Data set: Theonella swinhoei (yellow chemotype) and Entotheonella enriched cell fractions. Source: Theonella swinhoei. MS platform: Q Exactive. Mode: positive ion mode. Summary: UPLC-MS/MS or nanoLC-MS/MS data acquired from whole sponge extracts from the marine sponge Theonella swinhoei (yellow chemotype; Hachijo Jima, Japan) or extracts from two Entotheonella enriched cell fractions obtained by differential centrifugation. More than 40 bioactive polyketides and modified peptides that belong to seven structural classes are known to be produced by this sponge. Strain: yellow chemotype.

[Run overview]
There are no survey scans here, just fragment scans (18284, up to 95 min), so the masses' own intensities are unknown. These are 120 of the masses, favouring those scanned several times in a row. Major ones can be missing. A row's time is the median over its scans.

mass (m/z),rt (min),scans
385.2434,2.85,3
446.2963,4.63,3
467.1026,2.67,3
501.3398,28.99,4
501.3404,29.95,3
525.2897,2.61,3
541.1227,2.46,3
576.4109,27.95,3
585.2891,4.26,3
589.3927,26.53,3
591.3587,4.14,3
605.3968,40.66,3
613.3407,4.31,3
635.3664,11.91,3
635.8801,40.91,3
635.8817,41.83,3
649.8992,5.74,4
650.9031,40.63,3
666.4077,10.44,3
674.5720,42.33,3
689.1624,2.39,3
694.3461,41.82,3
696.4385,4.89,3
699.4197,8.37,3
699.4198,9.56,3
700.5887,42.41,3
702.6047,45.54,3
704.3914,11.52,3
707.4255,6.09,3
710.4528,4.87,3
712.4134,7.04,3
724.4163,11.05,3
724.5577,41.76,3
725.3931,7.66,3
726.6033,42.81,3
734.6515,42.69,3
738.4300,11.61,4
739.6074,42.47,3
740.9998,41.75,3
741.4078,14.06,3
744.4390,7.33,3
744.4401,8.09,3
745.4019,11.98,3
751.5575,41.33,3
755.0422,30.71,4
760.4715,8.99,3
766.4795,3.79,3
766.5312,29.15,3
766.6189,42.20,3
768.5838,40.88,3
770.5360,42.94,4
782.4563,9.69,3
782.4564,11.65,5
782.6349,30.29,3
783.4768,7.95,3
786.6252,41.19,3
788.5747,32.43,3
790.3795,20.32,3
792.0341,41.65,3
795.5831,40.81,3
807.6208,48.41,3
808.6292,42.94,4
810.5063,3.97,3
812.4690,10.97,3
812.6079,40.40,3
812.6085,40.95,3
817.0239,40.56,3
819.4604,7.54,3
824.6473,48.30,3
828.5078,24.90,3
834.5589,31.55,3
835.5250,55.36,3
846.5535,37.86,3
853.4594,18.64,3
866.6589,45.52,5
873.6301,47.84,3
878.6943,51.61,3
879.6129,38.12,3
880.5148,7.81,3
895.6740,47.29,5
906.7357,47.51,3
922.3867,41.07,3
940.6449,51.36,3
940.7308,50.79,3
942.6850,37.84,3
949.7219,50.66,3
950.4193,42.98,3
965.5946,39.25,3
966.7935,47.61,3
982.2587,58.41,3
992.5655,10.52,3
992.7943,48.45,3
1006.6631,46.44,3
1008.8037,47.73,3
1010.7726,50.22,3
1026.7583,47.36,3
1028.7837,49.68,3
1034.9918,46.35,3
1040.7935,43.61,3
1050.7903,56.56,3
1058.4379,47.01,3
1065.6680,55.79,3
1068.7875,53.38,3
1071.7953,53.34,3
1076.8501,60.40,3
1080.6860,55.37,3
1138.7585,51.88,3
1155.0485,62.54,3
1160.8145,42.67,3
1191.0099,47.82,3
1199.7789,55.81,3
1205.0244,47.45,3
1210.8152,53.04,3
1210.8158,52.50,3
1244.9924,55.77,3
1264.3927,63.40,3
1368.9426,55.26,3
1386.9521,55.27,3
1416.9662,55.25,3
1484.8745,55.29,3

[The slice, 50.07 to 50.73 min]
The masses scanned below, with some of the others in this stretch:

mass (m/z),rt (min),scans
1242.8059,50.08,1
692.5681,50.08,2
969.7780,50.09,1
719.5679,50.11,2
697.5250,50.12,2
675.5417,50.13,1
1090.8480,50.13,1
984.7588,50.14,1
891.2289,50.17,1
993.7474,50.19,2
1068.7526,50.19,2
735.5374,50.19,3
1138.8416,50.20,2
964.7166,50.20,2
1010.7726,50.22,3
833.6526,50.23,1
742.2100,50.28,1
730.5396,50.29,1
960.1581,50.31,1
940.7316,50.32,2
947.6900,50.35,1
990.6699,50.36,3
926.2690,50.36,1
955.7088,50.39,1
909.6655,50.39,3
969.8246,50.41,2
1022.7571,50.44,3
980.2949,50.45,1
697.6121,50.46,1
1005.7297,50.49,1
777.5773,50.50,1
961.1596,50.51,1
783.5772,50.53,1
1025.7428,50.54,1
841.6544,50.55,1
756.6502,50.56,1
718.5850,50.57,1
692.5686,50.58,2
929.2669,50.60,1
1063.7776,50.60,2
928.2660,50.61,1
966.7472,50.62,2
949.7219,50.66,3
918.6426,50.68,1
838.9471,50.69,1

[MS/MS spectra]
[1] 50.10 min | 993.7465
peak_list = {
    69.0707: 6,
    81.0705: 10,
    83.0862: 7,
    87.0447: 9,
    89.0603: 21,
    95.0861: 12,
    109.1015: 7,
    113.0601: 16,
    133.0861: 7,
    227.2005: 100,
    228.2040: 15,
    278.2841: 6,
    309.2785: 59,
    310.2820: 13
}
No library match. No confident formula. By mass alone: 89.0603 C4H9O2+, 87.0447 C4H7O2+, 83.0862 C6H11+, 81.0705 C6H9+, 69.0707 C5H9+. Commonly read as 89.0603 (polyethylene glycol unit), though other structures fit.

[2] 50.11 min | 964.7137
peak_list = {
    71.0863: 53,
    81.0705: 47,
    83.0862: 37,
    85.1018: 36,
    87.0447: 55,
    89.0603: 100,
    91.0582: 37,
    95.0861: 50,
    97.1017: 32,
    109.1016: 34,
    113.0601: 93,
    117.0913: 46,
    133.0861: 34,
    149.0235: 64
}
Best ion formula, uncertain: C48H102NO17+. This spectrum alone may not be enough to confirm it.
Structure candidates for C48H98O17 [M+NH4]+, most likely first:
CCCCCCCCCCOCC(C)OCC(C)OCC(C)OCC(C)OCC(C)OCC(C)OCCOCCOCCOCCOCCOCCOCCOCCOCCOCCO (in silico): 10%
other: 90%
Peak formulas, by exact mass:
71.0863 C5H11+
81.0705 C6H9+
83.0862 C6H11+
85.1018 C6H13+
87.0447 C4H7O2+
89.0603 C4H9O2+
95.0861 C7H11+
97.1017 C7H13+
109.1016 C8H13+
113.0601 C6H9O2+
117.0913 C6H13O2+

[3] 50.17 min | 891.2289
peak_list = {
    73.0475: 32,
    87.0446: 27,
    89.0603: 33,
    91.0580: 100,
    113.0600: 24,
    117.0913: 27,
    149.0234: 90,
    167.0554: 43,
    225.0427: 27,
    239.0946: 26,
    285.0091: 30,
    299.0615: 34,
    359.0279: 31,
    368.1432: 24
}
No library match. No confident formula. By mass alone: 89.0603 C4H9O2+, 87.0446 C4H7O2+. Commonly read as 89.0603 (polyethylene glycol unit), though other structures fit.

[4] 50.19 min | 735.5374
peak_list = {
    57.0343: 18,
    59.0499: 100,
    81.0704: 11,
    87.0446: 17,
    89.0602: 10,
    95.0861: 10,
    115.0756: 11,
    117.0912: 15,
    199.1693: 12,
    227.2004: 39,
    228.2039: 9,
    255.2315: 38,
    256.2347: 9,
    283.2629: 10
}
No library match. Ranked ion formulas (unconfirmed): C43H75O9+, score 0.19. By mass alone: 89.0602 C4H9O2+, 87.0446 C4H7O2+, 59.0499 C3H7O+, 57.0343 C3H5O+.

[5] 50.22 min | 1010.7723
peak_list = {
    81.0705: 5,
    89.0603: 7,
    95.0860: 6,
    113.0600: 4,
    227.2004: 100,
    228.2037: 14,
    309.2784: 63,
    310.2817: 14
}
Likely CCCCCCCCC=CCCCCCCCC(=O)OCCOCCOCCOCCOCCOCCOCCOCCOCCOCCOCCOCCOC(=O)CCCCCCCCCCC or a close isomer (C54H104O15, [M+NH4]+).
Peak formulas, by exact mass:
81.0705 C6H9+
95.0860 C7H11+
113.0600 C6H9O2+
227.2004 C14H27O2+
309.2784 C20H37O2+

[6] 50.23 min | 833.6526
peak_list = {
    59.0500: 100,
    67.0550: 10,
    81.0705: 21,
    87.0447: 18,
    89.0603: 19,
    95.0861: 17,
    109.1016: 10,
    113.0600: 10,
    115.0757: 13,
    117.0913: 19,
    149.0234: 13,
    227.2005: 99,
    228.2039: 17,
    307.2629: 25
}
Best ion formula, uncertain: C47H91N2NaO6P+. This spectrum alone may not be enough to confirm it.
Peak formulas, by exact mass:
59.0500 C3H7O+
67.0550 C5H7+
81.0705 C6H9+
87.0447 C4H7O2+
95.0861 C7H11+
109.1016 C8H13+
113.0600 C6H9O2+
115.0757 C6H11O2+
117.0913 C6H13O2+
227.2005 C14H27O2+

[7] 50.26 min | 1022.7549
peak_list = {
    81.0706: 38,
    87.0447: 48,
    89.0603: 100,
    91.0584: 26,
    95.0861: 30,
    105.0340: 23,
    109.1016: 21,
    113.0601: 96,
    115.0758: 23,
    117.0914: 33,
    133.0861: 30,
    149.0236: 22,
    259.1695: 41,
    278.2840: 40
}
Best ion formula, uncertain: C51H108NO18+. This spectrum alone may not be enough to confirm it.
Peak formulas, by exact mass:
81.0706 C6H9+
87.0447 C4H7O2+
89.0603 C4H9O2+
95.0861 C7H11+
105.0340 C7H5O+
109.1016 C8H13+
113.0601 C6H9O2+
115.0758 C6H11O2+
117.0914 C6H13O2+
259.1695 C17H23O2+
278.2840 C19H36N+

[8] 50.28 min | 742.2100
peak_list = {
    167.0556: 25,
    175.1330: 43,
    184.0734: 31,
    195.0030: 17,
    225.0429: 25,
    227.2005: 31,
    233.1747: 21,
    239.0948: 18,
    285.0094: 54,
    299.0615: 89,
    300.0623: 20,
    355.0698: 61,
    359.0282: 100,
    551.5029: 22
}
Reads as siloxane background ion.

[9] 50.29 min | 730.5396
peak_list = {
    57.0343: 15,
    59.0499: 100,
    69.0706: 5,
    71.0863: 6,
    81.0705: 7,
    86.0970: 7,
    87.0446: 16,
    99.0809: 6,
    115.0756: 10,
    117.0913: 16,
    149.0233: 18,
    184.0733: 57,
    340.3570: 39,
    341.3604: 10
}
Fragments are those of a phosphatidylcholine. Mass fits PC 32:2, C40H76NO8P, as [M+H]+.
Peak formulas, by exact mass:
57.0343 C3H5O+
59.0499 C3H7O+
69.0706 C5H9+
71.0863 C5H11+
81.0705 C6H9+
86.0970 C5H12N+
87.0446 C4H7O2+
99.0809 C6H11O+
115.0756 C6H11O2+
117.0913 C6H13O2+
184.0733 C5H15NO4P+
340.3570 C22H46NO+

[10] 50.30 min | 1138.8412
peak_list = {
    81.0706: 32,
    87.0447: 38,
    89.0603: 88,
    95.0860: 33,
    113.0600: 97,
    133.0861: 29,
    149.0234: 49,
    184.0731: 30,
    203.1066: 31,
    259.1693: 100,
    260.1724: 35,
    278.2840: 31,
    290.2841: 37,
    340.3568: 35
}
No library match. No confident formula. By mass alone: 89.0603 C4H9O2+, 87.0447 C4H7O2+, 81.0706 C6H9+. Commonly read as 89.0603 (polyethylene glycol unit), though other structures fit.

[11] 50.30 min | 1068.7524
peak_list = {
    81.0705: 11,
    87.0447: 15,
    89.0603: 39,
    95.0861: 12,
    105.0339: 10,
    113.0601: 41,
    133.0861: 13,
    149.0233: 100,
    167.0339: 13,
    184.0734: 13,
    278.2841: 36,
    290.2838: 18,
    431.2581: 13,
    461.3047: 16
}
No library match. No confident formula. By mass alone: 89.0603 C4H9O2+, 87.0447 C4H7O2+, 81.0705 C6H9+. Commonly read as 89.0603 (polyethylene glycol unit), though other structures fit.

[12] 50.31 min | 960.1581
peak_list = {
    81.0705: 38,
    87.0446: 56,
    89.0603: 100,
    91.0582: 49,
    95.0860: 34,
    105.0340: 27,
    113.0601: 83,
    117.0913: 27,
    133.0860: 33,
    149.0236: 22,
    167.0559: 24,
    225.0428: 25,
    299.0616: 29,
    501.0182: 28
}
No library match. No confident formula. By mass alone: 89.0603 C4H9O2+, 87.0446 C4H7O2+, 81.0705 C6H9+. Commonly read as 89.0603 (polyethylene glycol unit), though other structures fit.

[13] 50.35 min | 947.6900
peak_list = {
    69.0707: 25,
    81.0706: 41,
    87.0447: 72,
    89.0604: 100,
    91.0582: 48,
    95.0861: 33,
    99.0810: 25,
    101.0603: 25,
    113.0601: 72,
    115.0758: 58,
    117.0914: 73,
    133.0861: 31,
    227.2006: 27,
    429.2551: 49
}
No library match. No confident formula. By mass alone: 89.0604 C4H9O2+, 87.0447 C4H7O2+, 81.0706 C6H9+, 69.0707 C5H9+. Commonly read as 89.0604 (polyethylene glycol unit), though other structures fit.

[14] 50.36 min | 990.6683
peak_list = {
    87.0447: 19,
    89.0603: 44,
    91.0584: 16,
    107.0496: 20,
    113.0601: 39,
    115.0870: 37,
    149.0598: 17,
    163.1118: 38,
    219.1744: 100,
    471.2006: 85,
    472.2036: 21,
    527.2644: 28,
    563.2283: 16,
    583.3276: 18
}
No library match. No confident formula. By mass alone: 115.0870 C5H11N2O+, 89.0603 C4H9O2+, 87.0447 C4H7O2+. Commonly read as 89.0603 (polyethylene glycol unit), though other structures fit.

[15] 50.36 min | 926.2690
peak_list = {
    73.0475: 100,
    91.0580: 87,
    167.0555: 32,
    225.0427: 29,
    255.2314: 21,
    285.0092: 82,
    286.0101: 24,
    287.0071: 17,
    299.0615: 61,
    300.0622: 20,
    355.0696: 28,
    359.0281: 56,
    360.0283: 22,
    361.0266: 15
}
Reads as siloxane background ion.

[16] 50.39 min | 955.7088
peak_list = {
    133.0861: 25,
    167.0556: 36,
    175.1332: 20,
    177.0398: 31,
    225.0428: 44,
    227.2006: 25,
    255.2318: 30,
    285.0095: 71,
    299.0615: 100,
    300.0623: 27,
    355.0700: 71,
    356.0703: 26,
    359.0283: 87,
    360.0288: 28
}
Reads as siloxane background ion.

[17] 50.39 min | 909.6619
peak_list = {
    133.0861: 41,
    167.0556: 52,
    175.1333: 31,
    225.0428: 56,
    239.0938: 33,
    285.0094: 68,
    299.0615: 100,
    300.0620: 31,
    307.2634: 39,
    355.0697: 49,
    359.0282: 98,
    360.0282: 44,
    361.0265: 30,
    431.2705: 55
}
Reads as siloxane background ion.

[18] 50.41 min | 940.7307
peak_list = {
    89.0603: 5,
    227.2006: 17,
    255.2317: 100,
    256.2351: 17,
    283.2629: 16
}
[M+NH4]+ of C50H98O14; a weak lead is CCCCCCCCCCCCCCCC(=O)OCCOCCOCCOCCOCCOCCOCCOCCOCCOCCOCCOC(=O)CCCCCCCCCCC or something close to it. This scan alone may not settle the call.
Peak formulas, by exact mass:
227.2006 C14H27O2+
255.2317 C16H31O2+
283.2629 C18H35O2+

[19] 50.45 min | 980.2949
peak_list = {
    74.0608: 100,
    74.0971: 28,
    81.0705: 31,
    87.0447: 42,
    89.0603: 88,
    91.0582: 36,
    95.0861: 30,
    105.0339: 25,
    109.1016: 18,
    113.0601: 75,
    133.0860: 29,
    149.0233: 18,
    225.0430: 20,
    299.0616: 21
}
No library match. No confident formula. By mass alone: 89.0603 C4H9O2+, 87.0447 C4H7O2+, 81.0705 C6H9+, 74.0971 C4H12N+, 74.0608 C3H8NO+. Commonly read as 89.0603 (polyethylene glycol unit), though other structures fit.

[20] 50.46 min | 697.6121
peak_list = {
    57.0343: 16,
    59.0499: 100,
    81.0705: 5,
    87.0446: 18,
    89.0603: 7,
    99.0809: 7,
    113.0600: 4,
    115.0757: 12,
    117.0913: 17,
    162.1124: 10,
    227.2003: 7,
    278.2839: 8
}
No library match. No confident formula. By mass alone: 89.0603 C4H9O2+, 87.0446 C4H7O2+, 59.0499 C3H7O+, 57.0343 C3H5O+.

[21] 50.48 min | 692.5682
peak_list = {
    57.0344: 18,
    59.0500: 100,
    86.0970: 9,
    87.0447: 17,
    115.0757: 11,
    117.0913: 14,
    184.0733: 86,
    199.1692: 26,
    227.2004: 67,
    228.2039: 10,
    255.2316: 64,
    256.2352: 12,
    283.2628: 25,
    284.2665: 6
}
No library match. No confident formula. By mass alone: 87.0447 C4H7O2+, 86.0970 C5H12N+, 59.0500 C3H7O+, 57.0344 C3H5O+.

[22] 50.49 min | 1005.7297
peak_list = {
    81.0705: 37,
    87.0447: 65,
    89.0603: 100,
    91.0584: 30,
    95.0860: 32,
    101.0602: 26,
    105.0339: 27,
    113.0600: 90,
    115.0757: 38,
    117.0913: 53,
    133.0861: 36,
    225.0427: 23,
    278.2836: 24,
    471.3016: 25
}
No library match. No confident formula. By mass alone: 89.0603 C4H9O2+, 87.0447 C4H7O2+, 81.0705 C6H9+. Commonly read as 89.0603 (polyethylene glycol unit), though other structures fit.

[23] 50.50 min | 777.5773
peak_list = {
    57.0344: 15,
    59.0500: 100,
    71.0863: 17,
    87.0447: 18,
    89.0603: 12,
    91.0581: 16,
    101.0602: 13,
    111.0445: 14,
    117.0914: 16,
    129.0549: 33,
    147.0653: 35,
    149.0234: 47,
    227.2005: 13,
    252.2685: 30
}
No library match. No confident formula. By mass alone: 89.0603 C4H9O2+, 87.0447 C4H7O2+, 71.0863 C5H11+, 59.0500 C3H7O+, 57.0344 C3H5O+.

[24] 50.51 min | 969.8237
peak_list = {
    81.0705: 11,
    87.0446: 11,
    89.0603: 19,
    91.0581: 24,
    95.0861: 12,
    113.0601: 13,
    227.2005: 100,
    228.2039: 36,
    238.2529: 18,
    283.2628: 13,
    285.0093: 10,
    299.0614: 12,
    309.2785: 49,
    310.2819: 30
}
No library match. No confident formula. By mass alone: 89.0603 C4H9O2+, 87.0446 C4H7O2+, 81.0705 C6H9+. Commonly read as 89.0603 (polyethylene glycol unit), though other structures fit.

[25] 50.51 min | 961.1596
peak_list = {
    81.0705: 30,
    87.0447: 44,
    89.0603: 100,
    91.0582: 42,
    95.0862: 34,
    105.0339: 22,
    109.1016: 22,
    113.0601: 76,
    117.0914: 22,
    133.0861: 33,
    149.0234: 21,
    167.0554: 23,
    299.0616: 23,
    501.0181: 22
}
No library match. No confident formula. By mass alone: 89.0603 C4H9O2+, 87.0447 C4H7O2+, 81.0705 C6H9+. Commonly read as 89.0603 (polyethylene glycol unit), though other structures fit.

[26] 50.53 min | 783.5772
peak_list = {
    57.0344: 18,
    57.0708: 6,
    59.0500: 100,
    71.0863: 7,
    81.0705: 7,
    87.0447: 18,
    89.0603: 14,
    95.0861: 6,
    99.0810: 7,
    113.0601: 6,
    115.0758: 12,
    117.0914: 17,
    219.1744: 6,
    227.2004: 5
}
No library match. No confident formula. By mass alone: 89.0603 C4H9O2+, 87.0447 C4H7O2+, 81.0705 C6H9+, 71.0863 C5H11+, 59.0500 C3H7O+, 57.0708 C4H9+, 57.0344 C3H5O+.

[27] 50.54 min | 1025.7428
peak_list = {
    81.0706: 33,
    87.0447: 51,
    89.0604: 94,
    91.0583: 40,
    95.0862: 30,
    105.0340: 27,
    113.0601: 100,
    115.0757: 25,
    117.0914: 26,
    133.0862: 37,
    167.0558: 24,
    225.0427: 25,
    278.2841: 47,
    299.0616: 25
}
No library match. No confident formula. By mass alone: 89.0604 C4H9O2+, 87.0447 C4H7O2+, 81.0706 C6H9+. Commonly read as 89.0604 (polyethylene glycol unit), though other structures fit.

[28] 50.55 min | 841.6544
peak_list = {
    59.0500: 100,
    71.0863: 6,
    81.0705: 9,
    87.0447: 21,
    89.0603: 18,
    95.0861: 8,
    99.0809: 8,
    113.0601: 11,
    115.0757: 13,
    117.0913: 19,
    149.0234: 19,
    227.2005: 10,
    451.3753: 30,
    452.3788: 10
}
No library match. No confident formula. By mass alone: 89.0603 C4H9O2+, 87.0447 C4H7O2+, 81.0705 C6H9+, 71.0863 C5H11+, 59.0500 C3H7O+. Commonly read as 89.0603 (polyethylene glycol unit), though other structures fit.

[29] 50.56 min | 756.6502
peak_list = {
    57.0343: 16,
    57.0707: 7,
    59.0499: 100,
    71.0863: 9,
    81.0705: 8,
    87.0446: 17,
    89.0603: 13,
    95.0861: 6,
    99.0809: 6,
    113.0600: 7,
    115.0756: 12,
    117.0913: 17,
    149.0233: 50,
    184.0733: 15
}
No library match. No confident formula. By mass alone: 89.0603 C4H9O2+, 87.0446 C4H7O2+, 81.0705 C6H9+, 71.0863 C5H11+, 59.0499 C3H7O+, 57.0707 C4H9+, 57.0343 C3H5O+.

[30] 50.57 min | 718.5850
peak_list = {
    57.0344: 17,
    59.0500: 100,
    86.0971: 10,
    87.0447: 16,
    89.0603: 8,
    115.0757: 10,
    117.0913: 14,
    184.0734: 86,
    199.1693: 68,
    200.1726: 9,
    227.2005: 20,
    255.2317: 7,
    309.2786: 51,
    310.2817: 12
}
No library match. No confident formula. By mass alone: 89.0603 C4H9O2+, 87.0447 C4H7O2+, 86.0971 C5H12N+, 59.0500 C3H7O+, 57.0344 C3H5O+.

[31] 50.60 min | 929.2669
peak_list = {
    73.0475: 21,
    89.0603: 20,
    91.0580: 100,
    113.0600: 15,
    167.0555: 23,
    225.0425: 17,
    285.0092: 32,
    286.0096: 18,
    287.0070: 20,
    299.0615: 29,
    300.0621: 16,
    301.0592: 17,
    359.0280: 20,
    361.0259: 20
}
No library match. No confident formula. By mass alone: 89.0603 C4H9O2+. Commonly read as 89.0603 (polyethylene glycol unit), though other structures fit.

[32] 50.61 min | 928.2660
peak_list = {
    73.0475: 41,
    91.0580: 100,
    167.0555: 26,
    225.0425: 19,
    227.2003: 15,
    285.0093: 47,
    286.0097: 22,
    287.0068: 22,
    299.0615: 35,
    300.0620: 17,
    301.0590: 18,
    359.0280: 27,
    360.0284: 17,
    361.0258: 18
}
Reads as siloxane background ion.

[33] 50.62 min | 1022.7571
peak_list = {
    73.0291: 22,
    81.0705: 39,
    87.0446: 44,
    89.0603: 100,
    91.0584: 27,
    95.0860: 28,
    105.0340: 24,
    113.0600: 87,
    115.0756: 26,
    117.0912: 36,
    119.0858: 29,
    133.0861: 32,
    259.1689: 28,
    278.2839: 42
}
Best ion formula, uncertain: C51H108NO18+. This spectrum alone may not be enough to confirm it.
Peak formulas, by exact mass:
73.0291 C3H5O2+
81.0705 C6H9+
87.0446 C4H7O2+
89.0603 C4H9O2+
95.0860 C7H11+
105.0340 C7H5O+
113.0600 C6H9O2+
115.0756 C6H11O2+
117.0912 C6H13O2+
119.0858 C9H11+
259.1689 C17H23O2+
278.2839 C19H36N+

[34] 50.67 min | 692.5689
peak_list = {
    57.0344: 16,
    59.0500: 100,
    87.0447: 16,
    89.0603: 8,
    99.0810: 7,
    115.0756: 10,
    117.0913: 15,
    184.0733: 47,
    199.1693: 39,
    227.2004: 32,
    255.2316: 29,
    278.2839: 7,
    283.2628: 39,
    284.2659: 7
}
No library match. No confident formula. By mass alone: 89.0603 C4H9O2+, 87.0447 C4H7O2+, 59.0500 C3H7O+, 57.0344 C3H5O+.

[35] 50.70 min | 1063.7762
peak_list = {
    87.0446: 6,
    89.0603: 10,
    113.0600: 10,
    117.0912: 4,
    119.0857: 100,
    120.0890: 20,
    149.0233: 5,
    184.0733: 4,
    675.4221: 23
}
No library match. No confident formula. By mass alone: 89.0603 C4H9O2+, 87.0446 C4H7O2+.

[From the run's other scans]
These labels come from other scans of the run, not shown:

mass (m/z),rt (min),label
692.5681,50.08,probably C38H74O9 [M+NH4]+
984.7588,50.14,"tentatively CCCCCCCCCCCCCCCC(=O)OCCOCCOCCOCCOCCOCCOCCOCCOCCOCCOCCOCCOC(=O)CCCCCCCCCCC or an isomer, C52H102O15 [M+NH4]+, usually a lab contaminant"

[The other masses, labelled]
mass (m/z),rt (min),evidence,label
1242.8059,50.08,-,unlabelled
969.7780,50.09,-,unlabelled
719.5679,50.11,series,"likely a PEG-type polymer or detergent, one of a series with steps of C2H4O"
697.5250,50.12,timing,probably [M+Na]+ of the molecule that gives 692.5681 (C38H74O9)
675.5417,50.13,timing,probably [M+H]+ of the molecule that gives 692.5681 (C38H74O9)
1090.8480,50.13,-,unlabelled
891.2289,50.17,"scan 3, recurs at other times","unlabelled (perhaps background, or a peak's tail)"
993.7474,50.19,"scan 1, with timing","probably [M+H]+ of the molecule that gives 1010.7726 (C54H104O15), usually a lab contaminant"
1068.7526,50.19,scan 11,unlabelled
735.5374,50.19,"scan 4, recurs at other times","unlabelled (perhaps background, or a peak's tail)"
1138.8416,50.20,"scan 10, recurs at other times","unlabelled (perhaps background, or a peak's tail)"
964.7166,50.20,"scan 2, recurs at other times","tentatively C48H102NO17+ (perhaps background, or a peak's tail)"
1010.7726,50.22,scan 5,"likely CCCCCCCCC=CCCCCCCCC(=O)OCCOCCOCCOCCOCCOCCOCCOCCOCCOCCOCCOCCOC(=O)CCCCCCCCCCC or an isomer, C54H104O15 [M+NH4]+, usually a lab contaminant"
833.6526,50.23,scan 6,tentatively C47H91N2NaO6P+
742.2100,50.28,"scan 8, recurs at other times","probably a siloxane background ion (perhaps background, or a peak's tail)"
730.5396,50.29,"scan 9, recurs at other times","PC 32:2, C40H76NO8P [M+H]+ (perhaps background, or a peak's tail)"
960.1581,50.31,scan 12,unlabelled
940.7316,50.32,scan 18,"tentatively CCCCCCCCCCCCCCCC(=O)OCCOCCOCCOCCOCCOCCOCCOCCOCCOCCOCCOC(=O)CCCCCCCCCCC or an isomer, C50H98O14 [M+NH4]+, usually a lab contaminant"
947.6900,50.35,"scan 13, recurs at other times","unlabelled (perhaps background, or a peak's tail)"
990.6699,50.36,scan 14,unlabelled
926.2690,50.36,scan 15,probably a siloxane background ion
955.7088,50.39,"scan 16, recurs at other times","probably a siloxane background ion (perhaps background, or a peak's tail)"
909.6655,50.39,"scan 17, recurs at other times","probably a siloxane background ion (perhaps background, or a peak's tail)"
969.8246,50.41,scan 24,unlabelled
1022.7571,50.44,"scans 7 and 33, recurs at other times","tentatively C51H108NO18+ (perhaps background, or a peak's tail)"
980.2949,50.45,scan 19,unlabelled
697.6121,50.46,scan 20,unlabelled
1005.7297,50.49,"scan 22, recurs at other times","unlabelled (perhaps background, or a peak's tail)"
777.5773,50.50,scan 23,unlabelled
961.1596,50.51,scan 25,unlabelled
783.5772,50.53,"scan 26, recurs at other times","unlabelled (perhaps background, or a peak's tail)"
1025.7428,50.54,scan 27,unlabelled
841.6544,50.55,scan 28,unlabelled
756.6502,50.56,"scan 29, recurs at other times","unlabelled (perhaps background, or a peak's tail)"
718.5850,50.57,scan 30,unlabelled
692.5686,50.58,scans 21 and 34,unlabelled
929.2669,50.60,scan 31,unlabelled
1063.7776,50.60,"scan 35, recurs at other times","unlabelled (perhaps background, or a peak's tail)"
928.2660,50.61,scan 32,probably a siloxane background ion
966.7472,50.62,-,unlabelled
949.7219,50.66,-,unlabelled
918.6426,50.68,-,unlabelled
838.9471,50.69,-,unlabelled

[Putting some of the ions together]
- At 50.08 min, 3 masses probably come from one molecule, C38H74O9: 692.5681 [M+NH4]+, 675.5417 [M+H]+ and 697.5250 [M+Na]+.
- At 50.22 min, 2 masses probably come from one molecule, likely CCCCCCCCC=CCCCCCCCC(=O)OCCOCCOCCOCCOCCOCCOCCOCCOCCOCCOCCOCCOC(=O)CCCCCCCCCCC or an isomer (C54H104O15), usually a lab contaminant: 1010.7726 [M+NH4]+ and 993.7474 [M+H]+.